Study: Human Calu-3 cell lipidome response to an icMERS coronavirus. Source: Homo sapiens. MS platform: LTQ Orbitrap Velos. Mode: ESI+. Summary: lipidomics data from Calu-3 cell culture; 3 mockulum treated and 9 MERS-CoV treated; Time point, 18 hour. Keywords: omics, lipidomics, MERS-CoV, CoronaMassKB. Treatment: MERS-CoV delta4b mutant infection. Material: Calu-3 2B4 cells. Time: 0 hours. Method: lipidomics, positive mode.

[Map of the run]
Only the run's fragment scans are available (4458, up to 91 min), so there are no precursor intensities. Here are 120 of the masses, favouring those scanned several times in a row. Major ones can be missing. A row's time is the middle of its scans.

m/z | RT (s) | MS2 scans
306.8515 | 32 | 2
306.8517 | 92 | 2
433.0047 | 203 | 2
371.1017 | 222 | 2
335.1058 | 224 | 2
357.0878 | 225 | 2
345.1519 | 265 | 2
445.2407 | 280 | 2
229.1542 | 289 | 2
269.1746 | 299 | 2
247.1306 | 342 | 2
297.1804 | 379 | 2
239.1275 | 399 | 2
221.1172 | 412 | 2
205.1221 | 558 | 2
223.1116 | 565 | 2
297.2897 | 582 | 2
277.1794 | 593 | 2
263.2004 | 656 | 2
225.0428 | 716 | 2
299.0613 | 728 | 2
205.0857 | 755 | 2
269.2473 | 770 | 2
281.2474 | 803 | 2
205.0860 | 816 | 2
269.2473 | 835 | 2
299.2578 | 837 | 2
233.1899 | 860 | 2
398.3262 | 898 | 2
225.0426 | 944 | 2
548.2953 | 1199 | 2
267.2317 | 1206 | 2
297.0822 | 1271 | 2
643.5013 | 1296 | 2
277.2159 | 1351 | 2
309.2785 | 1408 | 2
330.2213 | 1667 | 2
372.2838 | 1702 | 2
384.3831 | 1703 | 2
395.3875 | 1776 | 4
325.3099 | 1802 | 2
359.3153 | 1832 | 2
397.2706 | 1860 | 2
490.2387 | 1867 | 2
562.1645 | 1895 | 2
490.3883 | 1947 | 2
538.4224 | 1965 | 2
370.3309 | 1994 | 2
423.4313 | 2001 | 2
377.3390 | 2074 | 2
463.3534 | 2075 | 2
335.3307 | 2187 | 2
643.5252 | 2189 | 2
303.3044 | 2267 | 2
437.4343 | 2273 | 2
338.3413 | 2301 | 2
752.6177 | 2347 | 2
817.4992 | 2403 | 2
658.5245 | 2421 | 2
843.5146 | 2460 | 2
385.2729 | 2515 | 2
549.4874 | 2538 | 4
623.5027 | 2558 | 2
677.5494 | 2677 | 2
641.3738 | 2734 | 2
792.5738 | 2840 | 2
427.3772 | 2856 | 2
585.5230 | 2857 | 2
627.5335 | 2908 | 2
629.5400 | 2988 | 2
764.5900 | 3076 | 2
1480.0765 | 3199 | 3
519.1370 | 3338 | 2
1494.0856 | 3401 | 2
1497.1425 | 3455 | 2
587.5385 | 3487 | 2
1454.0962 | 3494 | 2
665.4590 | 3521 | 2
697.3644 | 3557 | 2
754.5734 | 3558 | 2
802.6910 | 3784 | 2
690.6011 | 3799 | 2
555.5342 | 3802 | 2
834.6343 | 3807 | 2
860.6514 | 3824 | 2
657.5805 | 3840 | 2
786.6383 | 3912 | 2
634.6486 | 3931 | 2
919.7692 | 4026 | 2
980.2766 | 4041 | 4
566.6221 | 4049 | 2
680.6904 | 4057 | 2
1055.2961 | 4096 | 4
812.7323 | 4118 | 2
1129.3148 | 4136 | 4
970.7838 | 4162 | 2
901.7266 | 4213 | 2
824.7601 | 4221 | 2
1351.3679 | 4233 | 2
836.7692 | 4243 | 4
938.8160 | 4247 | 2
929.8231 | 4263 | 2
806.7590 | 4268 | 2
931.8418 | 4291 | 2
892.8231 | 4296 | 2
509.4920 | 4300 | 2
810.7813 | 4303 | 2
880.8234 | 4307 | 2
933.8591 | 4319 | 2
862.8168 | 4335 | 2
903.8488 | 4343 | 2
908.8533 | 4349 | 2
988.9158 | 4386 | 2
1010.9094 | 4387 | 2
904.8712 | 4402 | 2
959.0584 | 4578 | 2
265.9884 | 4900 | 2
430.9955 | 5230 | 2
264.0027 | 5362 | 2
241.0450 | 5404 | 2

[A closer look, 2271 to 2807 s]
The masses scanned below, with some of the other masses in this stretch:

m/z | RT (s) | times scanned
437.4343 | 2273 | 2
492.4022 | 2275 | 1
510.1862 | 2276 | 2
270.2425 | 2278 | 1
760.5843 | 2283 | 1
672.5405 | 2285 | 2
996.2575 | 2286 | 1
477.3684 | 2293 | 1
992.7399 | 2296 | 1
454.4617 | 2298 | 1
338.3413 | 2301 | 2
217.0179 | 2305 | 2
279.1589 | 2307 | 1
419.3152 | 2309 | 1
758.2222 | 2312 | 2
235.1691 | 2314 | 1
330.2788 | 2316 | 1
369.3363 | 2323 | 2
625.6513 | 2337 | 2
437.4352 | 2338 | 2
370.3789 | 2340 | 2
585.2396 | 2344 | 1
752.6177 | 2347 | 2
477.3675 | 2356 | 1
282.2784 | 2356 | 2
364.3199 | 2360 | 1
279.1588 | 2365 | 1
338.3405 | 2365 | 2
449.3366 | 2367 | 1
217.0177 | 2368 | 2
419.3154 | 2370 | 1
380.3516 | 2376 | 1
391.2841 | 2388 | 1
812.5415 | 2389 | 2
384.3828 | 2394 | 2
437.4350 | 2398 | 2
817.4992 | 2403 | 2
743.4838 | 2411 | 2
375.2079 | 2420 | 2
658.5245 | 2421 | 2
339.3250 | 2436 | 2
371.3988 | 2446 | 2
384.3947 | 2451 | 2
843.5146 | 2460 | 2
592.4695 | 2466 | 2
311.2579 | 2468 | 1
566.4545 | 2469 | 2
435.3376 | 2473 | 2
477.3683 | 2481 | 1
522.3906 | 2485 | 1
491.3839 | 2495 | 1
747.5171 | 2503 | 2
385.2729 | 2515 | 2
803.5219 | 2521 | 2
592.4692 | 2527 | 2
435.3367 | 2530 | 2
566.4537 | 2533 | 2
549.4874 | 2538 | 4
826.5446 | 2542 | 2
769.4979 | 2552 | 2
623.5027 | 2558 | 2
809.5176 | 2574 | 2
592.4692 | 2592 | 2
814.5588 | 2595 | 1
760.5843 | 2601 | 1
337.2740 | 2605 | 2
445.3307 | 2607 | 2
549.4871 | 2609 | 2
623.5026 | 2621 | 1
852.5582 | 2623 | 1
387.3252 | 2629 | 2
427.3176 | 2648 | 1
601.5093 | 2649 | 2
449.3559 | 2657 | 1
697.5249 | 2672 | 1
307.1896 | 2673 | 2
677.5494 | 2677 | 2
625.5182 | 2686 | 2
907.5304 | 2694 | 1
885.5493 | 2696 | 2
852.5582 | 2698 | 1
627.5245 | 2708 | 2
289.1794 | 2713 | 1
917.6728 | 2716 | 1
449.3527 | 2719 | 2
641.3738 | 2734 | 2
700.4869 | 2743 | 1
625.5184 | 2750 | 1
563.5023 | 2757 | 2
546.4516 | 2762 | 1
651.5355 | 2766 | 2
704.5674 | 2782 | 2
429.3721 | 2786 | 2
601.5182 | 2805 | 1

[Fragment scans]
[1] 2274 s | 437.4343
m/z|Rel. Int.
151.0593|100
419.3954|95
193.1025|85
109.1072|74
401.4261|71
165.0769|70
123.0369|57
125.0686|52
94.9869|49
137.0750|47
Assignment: The ion is C29H57O2+. A better scan would help confirm this. Much of the strong signal is not assigned to this ion.

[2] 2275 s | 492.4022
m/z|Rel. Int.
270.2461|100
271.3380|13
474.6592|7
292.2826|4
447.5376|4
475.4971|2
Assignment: Ion formula probably C28H55NNaO4+. This ion alone may not settle the call.

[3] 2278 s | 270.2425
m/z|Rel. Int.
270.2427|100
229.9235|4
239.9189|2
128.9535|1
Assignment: Ion formula probably C16H32NO2+. A better scan would help confirm this.

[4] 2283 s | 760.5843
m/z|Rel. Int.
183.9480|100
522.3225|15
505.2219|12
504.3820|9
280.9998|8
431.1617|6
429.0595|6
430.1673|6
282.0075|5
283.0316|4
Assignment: The ion is C42H83NO8P+. A better scan would help confirm this. Much of the strong signal is not assigned to this ion.

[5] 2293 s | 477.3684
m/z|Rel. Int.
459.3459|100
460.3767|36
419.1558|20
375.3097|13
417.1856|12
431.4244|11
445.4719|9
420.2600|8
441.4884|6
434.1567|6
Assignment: Ion formula probably C28H49N2O4+. A better scan would help confirm this.

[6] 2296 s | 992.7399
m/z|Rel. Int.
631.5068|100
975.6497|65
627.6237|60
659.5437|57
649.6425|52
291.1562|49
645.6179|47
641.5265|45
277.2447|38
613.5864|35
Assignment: Ion formula probably C57H102NO12+. A better scan would help confirm this.

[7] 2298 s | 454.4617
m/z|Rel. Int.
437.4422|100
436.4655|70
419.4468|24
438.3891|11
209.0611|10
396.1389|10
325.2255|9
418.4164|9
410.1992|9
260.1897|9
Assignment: Ion formula probably C29H60NO2+. A better scan would help confirm this. Much of the strong signal is not assigned to this ion.

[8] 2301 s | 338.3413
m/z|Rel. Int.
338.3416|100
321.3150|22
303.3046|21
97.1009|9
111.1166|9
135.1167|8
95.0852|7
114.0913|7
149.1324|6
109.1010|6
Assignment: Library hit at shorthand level: FA 22:1 amide | C22H43NO | [M+H]+.
Peak assignments:
97.1009: C7H13+
109.1010: C8H13+
111.1166: C8H15+
114.0913: C6H12NO+
135.1167: C10H15+
149.1324: C11H17+
303.3046: C22H39+ (H2O + NH3 lost)
321.3150: C22H41O+ (NH3 lost)
338.3416: precursor

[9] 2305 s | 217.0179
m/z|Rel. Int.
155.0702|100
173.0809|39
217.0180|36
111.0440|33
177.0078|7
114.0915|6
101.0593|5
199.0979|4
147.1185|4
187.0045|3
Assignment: Fragments with one fitting formula: 111.0440 C6H7O2+.

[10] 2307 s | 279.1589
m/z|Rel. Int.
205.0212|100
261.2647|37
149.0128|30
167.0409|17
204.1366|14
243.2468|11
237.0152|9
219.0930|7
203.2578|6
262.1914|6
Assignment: The ion is C16H23O4+. A better scan would help confirm this. Much of the strong signal is not assigned to this ion.

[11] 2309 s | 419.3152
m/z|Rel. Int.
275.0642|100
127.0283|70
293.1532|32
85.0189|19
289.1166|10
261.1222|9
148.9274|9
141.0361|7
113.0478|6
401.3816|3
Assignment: Ion formula probably C26H43O4+. A better scan would help confirm this. Much of the strong signal is not assigned to this ion.

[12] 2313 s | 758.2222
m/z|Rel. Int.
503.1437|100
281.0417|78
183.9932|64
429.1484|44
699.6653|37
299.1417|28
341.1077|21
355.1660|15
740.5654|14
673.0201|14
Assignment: Likely siloxane background ion. A better scan would help confirm this. Estimated probability 0.93.

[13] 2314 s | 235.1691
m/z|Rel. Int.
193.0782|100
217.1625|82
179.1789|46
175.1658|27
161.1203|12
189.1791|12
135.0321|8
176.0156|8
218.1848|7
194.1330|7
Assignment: Ion formula probably C15H23O2+.

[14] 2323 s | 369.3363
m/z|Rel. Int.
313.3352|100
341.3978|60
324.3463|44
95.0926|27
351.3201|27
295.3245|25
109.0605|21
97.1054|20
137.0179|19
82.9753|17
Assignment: The ion is C23H45O3+. A better scan would help confirm this.

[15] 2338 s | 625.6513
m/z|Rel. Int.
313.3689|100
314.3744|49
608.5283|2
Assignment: Ion formula probably C40H83N2O2+. What was isolated is the M+2 isotope of that ion.

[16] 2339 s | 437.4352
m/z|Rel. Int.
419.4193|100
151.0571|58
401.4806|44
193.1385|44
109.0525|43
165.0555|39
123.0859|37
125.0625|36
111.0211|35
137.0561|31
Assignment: Ion formula probably C29H57O2+. A better scan would help confirm this. Much of the strong signal is not assigned to this ion.

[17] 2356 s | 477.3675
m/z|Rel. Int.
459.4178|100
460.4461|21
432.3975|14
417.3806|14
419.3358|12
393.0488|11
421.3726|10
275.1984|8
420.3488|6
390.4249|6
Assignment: Ion formula probably C28H49N2O4+. A better scan would help confirm this.

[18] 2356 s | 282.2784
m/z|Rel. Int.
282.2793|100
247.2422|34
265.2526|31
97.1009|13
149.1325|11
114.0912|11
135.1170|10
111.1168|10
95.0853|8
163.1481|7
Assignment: A weak lead: FA 18:1 amide, C18H35NO, [M+H]+. Estimated probability 0.61.
Peak assignments:
95.0853: C7H11+ (C11H25NO lost)
97.1009: C7H13+ (C11H23NO lost)
111.1168: C8H15+ (C10H21NO lost)
114.0912: C6H12NO+ (C12H24 lost)
135.1170: C10H15+
149.1325: C11H17+
247.2422: C18H31+ (H2O + NH3 lost)
265.2526: C18H33O+ (NH3 lost)
282.2793: precursor

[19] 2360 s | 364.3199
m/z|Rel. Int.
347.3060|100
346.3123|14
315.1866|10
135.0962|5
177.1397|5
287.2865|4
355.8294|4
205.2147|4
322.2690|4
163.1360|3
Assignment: Ion formula probably C23H42NO2+. A better scan would help confirm this. Much of the strong signal is not assigned to this ion.

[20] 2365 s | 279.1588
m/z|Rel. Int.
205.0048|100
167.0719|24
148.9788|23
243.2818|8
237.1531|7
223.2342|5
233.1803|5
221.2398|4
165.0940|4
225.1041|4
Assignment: The ion is C16H23O4+. A better scan would help confirm this. Much of the strong signal is not assigned to this ion.

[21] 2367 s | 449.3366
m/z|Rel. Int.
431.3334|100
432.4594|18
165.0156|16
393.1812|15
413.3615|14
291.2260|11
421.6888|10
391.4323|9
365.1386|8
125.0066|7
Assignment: Ion formula probably C26H45N2O4+. Much of the strong signal is not assigned to this ion.

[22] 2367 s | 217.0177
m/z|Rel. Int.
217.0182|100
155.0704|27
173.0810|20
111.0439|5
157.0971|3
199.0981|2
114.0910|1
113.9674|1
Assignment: Fragments with one fitting formula: 111.0439 C6H7O2+.

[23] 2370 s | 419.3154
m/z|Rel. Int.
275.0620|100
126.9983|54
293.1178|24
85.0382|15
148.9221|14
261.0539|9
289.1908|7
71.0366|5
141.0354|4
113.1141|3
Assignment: Ion formula probably C26H43O4+. A better scan would help confirm this. Much of the strong signal is not assigned to this ion.

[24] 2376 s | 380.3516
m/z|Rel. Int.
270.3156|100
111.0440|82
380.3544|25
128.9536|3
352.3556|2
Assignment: Likely formula C24H45NO2 ([M+H]+, ion C24H46NO2+). Estimated probability 0.92.
Structure candidates for C24H45NO2 [M+H]+, most likely first:
CCCCCCCCCCCCCCCCCCNCc1ccc(CO)o1 (in silico): 23%
not listed: 77%
Peak assignments:
111.0440: C6H7O2+
270.3156: C18H40N+ (C6H6O2 lost)
380.3544: precursor

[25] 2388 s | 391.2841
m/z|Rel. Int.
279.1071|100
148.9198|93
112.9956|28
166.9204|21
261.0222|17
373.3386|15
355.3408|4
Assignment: Ion formula probably C24H39O4+. A better scan would help confirm this. Much of the strong signal is not assigned to this ion.

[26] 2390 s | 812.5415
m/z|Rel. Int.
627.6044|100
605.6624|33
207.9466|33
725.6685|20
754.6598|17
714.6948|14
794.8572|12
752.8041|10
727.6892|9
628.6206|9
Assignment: Ion formula probably C44H79NO10P+. A better scan would help confirm this.

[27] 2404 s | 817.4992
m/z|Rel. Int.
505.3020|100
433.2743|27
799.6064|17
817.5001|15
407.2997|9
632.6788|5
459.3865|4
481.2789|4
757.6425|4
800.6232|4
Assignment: Ion formula probably C44H75NaO10P+. A better scan would help confirm this.

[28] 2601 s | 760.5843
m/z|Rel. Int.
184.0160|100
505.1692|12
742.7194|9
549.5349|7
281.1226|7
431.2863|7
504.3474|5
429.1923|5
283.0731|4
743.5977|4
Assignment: The ion is C42H83NO8P+. Estimated probability 0.97. Class: Glycerophospholipids.
Peak assignments:
184.0160: C7H7NO3P+
283.0731: C13H16O5P+

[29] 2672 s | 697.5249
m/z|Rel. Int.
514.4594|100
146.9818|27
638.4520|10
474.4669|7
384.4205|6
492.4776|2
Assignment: [M+Na]+ of SM 32:1;O2, C37H75N2O6P. Estimated probability 0.97.
Peak assignments:
146.9818: C2H5NaO4P+
384.4205: C25H54NO+
474.4669: C32H60NO+
638.4520: C34H66NNaO6P+ (C3H9N lost)

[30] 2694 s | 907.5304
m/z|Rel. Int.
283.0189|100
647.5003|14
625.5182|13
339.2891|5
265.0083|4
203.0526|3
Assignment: Likely formula C47H81O13P ([M+Na]+, ion C47H81NaO13P+). Estimated probability 0.98. Class: Glycerophospholipids.
Peak assignments:
265.0083: C6H11NaO8P+
283.0189: C6H13NaO9P+
339.2891: C21H39O3+

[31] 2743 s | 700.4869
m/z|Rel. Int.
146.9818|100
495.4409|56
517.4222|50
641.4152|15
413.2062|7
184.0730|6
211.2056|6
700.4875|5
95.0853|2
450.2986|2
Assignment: PC 28:0, C36H72NO8P, [M+Na]+ (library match). Only the total of carbons and double bonds is known.
Peak assignments:
95.0853: C7H11+
146.9818: C2H5NaO4P+
211.2056: C14H27O+
413.2062: C19H35NaO6P+
450.2986: C22H45NO6P+
495.4409: C31H59O4+
517.4222: C31H58NaO4+ (C5H14NO4P lost)
700.4875: precursor

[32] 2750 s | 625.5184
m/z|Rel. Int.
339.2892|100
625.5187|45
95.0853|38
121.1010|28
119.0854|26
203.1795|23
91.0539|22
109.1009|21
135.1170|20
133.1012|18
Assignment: Likely formula C41H70O5 ([M+H-H2O]+, ion C41H69O4+). Estimated probability 0.98.
Peak assignments:
91.0539: C7H7+
95.0853: C7H11+
109.1009: C8H13+
119.0854: C9H11+
121.1010: C9H13+
133.1012: C10H13+
135.1170: C10H15+
203.1795: C15H23+
339.2892: C21H39O3+
625.5187: precursor

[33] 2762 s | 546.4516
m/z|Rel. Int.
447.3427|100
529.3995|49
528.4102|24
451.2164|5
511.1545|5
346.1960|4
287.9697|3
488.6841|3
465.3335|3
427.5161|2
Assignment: Ion formula probably C34H60NO4+. A better scan would help confirm this.

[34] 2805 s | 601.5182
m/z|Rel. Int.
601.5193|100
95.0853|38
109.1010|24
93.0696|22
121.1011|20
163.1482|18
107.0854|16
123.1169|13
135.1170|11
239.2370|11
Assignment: Likely formula C39H70O5 ([M+H-H2O]+, ion C39H69O4+). Estimated probability 0.96.
Peak assignments:
93.0696: C7H9+
95.0853: C7H11+
107.0854: C8H11+
109.1010: C8H13+
121.1011: C9H13+
123.1169: C9H15+
135.1170: C10H15+
163.1482: C12H19+
239.2370: C16H31O+
601.5193: precursor

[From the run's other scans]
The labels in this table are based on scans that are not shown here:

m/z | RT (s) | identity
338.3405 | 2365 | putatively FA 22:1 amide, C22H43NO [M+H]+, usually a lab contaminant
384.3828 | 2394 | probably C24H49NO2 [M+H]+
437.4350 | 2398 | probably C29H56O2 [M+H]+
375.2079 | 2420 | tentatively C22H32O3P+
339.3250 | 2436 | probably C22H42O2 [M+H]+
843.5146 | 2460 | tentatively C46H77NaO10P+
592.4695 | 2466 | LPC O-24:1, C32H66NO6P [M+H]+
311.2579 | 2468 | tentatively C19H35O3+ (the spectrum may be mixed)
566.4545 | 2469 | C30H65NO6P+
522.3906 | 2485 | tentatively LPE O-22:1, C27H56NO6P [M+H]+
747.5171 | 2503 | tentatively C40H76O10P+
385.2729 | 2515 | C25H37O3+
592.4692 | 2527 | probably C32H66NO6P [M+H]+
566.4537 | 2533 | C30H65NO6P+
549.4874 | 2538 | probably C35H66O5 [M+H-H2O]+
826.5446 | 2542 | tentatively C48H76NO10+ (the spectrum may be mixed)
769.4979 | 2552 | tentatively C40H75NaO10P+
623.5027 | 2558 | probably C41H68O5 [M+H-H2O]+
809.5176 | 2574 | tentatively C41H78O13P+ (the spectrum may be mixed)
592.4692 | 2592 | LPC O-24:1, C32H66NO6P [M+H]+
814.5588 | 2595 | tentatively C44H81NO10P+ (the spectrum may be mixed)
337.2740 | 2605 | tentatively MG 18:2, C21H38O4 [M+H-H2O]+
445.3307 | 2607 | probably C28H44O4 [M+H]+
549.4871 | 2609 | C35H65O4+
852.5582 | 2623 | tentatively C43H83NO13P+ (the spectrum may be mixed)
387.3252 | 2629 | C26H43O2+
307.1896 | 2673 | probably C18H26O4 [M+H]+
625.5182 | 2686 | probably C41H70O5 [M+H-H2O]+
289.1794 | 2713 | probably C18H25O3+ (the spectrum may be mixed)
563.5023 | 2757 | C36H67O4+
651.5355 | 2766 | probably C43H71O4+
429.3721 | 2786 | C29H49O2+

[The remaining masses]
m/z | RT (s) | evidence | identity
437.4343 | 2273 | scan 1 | probably C29H57O2+ (the spectrum may be mixed)
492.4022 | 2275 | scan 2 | tentatively C28H55NNaO4+
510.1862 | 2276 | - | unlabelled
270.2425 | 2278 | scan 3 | tentatively C16H32NO2+
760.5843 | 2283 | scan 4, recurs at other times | probably C42H83NO8P+ (the spectrum may be mixed) (perhaps background, or a peak's tail)
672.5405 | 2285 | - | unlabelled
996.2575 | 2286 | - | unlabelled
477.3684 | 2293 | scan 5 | tentatively C28H49N2O4+
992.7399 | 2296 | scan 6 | tentatively C57H102NO12+
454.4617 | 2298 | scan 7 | tentatively C29H60NO2+ (the spectrum may be mixed)
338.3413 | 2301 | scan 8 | putatively FA 22:1 amide, C22H43NO [M+H]+, usually a lab contaminant
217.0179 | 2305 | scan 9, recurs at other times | unlabelled (perhaps background, or a peak's tail)
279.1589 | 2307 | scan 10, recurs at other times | probably C16H23O4+ (the spectrum may be mixed) (perhaps background, or a peak's tail)
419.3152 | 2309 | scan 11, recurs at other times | tentatively C26H43O4+ (the spectrum may be mixed) (perhaps background, or a peak's tail)
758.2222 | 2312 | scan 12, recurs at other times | probably a siloxane background ion (perhaps background, or a peak's tail)
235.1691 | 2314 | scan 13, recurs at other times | tentatively C15H23O2+ (perhaps background, or a peak's tail)
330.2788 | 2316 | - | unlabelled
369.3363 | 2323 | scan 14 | probably C23H45O3+
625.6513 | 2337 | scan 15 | perhaps an isotope peak of C40H83N2O2+
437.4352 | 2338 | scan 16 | tentatively C29H57O2+ (the spectrum may be mixed)
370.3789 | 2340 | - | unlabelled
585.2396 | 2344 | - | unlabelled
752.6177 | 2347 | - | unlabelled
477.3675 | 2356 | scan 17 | tentatively C28H49N2O4+
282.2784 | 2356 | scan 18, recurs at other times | tentatively FA 18:1 amide, C18H35NO [M+H]+, usually a lab contaminant (perhaps background, or a peak's tail)
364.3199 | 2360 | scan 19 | tentatively C23H42NO2+ (the spectrum may be mixed)
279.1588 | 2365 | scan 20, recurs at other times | probably C16H23O4+ (the spectrum may be mixed) (perhaps background, or a peak's tail)
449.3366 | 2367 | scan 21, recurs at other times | tentatively C26H45N2O4+ (the spectrum may be mixed) (perhaps background, or a peak's tail)
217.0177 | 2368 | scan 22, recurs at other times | unlabelled (perhaps background, or a peak's tail)
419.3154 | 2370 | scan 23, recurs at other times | tentatively C26H43O4+ (the spectrum may be mixed) (perhaps background, or a peak's tail)
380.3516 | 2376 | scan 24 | probably C24H45NO2 [M+H]+
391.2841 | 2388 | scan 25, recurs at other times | tentatively C24H39O4+ (the spectrum may be mixed) (perhaps background, or a peak's tail)
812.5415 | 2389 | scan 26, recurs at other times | tentatively C44H79NO10P+ (perhaps background, or a peak's tail)
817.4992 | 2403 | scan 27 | tentatively C44H75NaO10P+
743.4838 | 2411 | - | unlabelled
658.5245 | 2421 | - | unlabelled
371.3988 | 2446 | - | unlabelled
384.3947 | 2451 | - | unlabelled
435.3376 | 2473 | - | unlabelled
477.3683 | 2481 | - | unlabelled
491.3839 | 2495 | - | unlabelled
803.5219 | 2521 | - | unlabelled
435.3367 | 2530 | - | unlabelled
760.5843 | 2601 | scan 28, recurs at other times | C42H83NO8P+ (perhaps background, or a peak's tail)
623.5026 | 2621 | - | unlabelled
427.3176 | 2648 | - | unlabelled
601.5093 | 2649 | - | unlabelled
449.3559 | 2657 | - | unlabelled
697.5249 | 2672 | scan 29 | SM 32:1;O2, C37H75N2O6P [M+Na]+
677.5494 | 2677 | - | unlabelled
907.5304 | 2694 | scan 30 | probably C47H81O13P [M+Na]+
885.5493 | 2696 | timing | probably [M+H]+ of the molecule that gives 907.5304 (C47H81O13P)
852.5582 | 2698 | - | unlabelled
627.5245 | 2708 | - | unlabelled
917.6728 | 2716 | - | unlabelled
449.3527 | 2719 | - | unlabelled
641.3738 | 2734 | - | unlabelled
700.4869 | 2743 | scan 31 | putatively PC 28:0, C36H72NO8P [M+Na]+
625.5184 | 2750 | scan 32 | probably C41H70O5 [M+H-H2O]+
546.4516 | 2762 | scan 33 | tentatively C34H60NO4+
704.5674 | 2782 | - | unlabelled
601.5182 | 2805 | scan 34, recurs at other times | probably C39H70O5 [M+H-H2O]+ (perhaps background, or a peak's tail)

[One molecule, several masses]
- At 2694 s, 2 masses probably come from one molecule, C47H81O13P: 907.5304 [M+Na]+ and 885.5493 [M+H]+.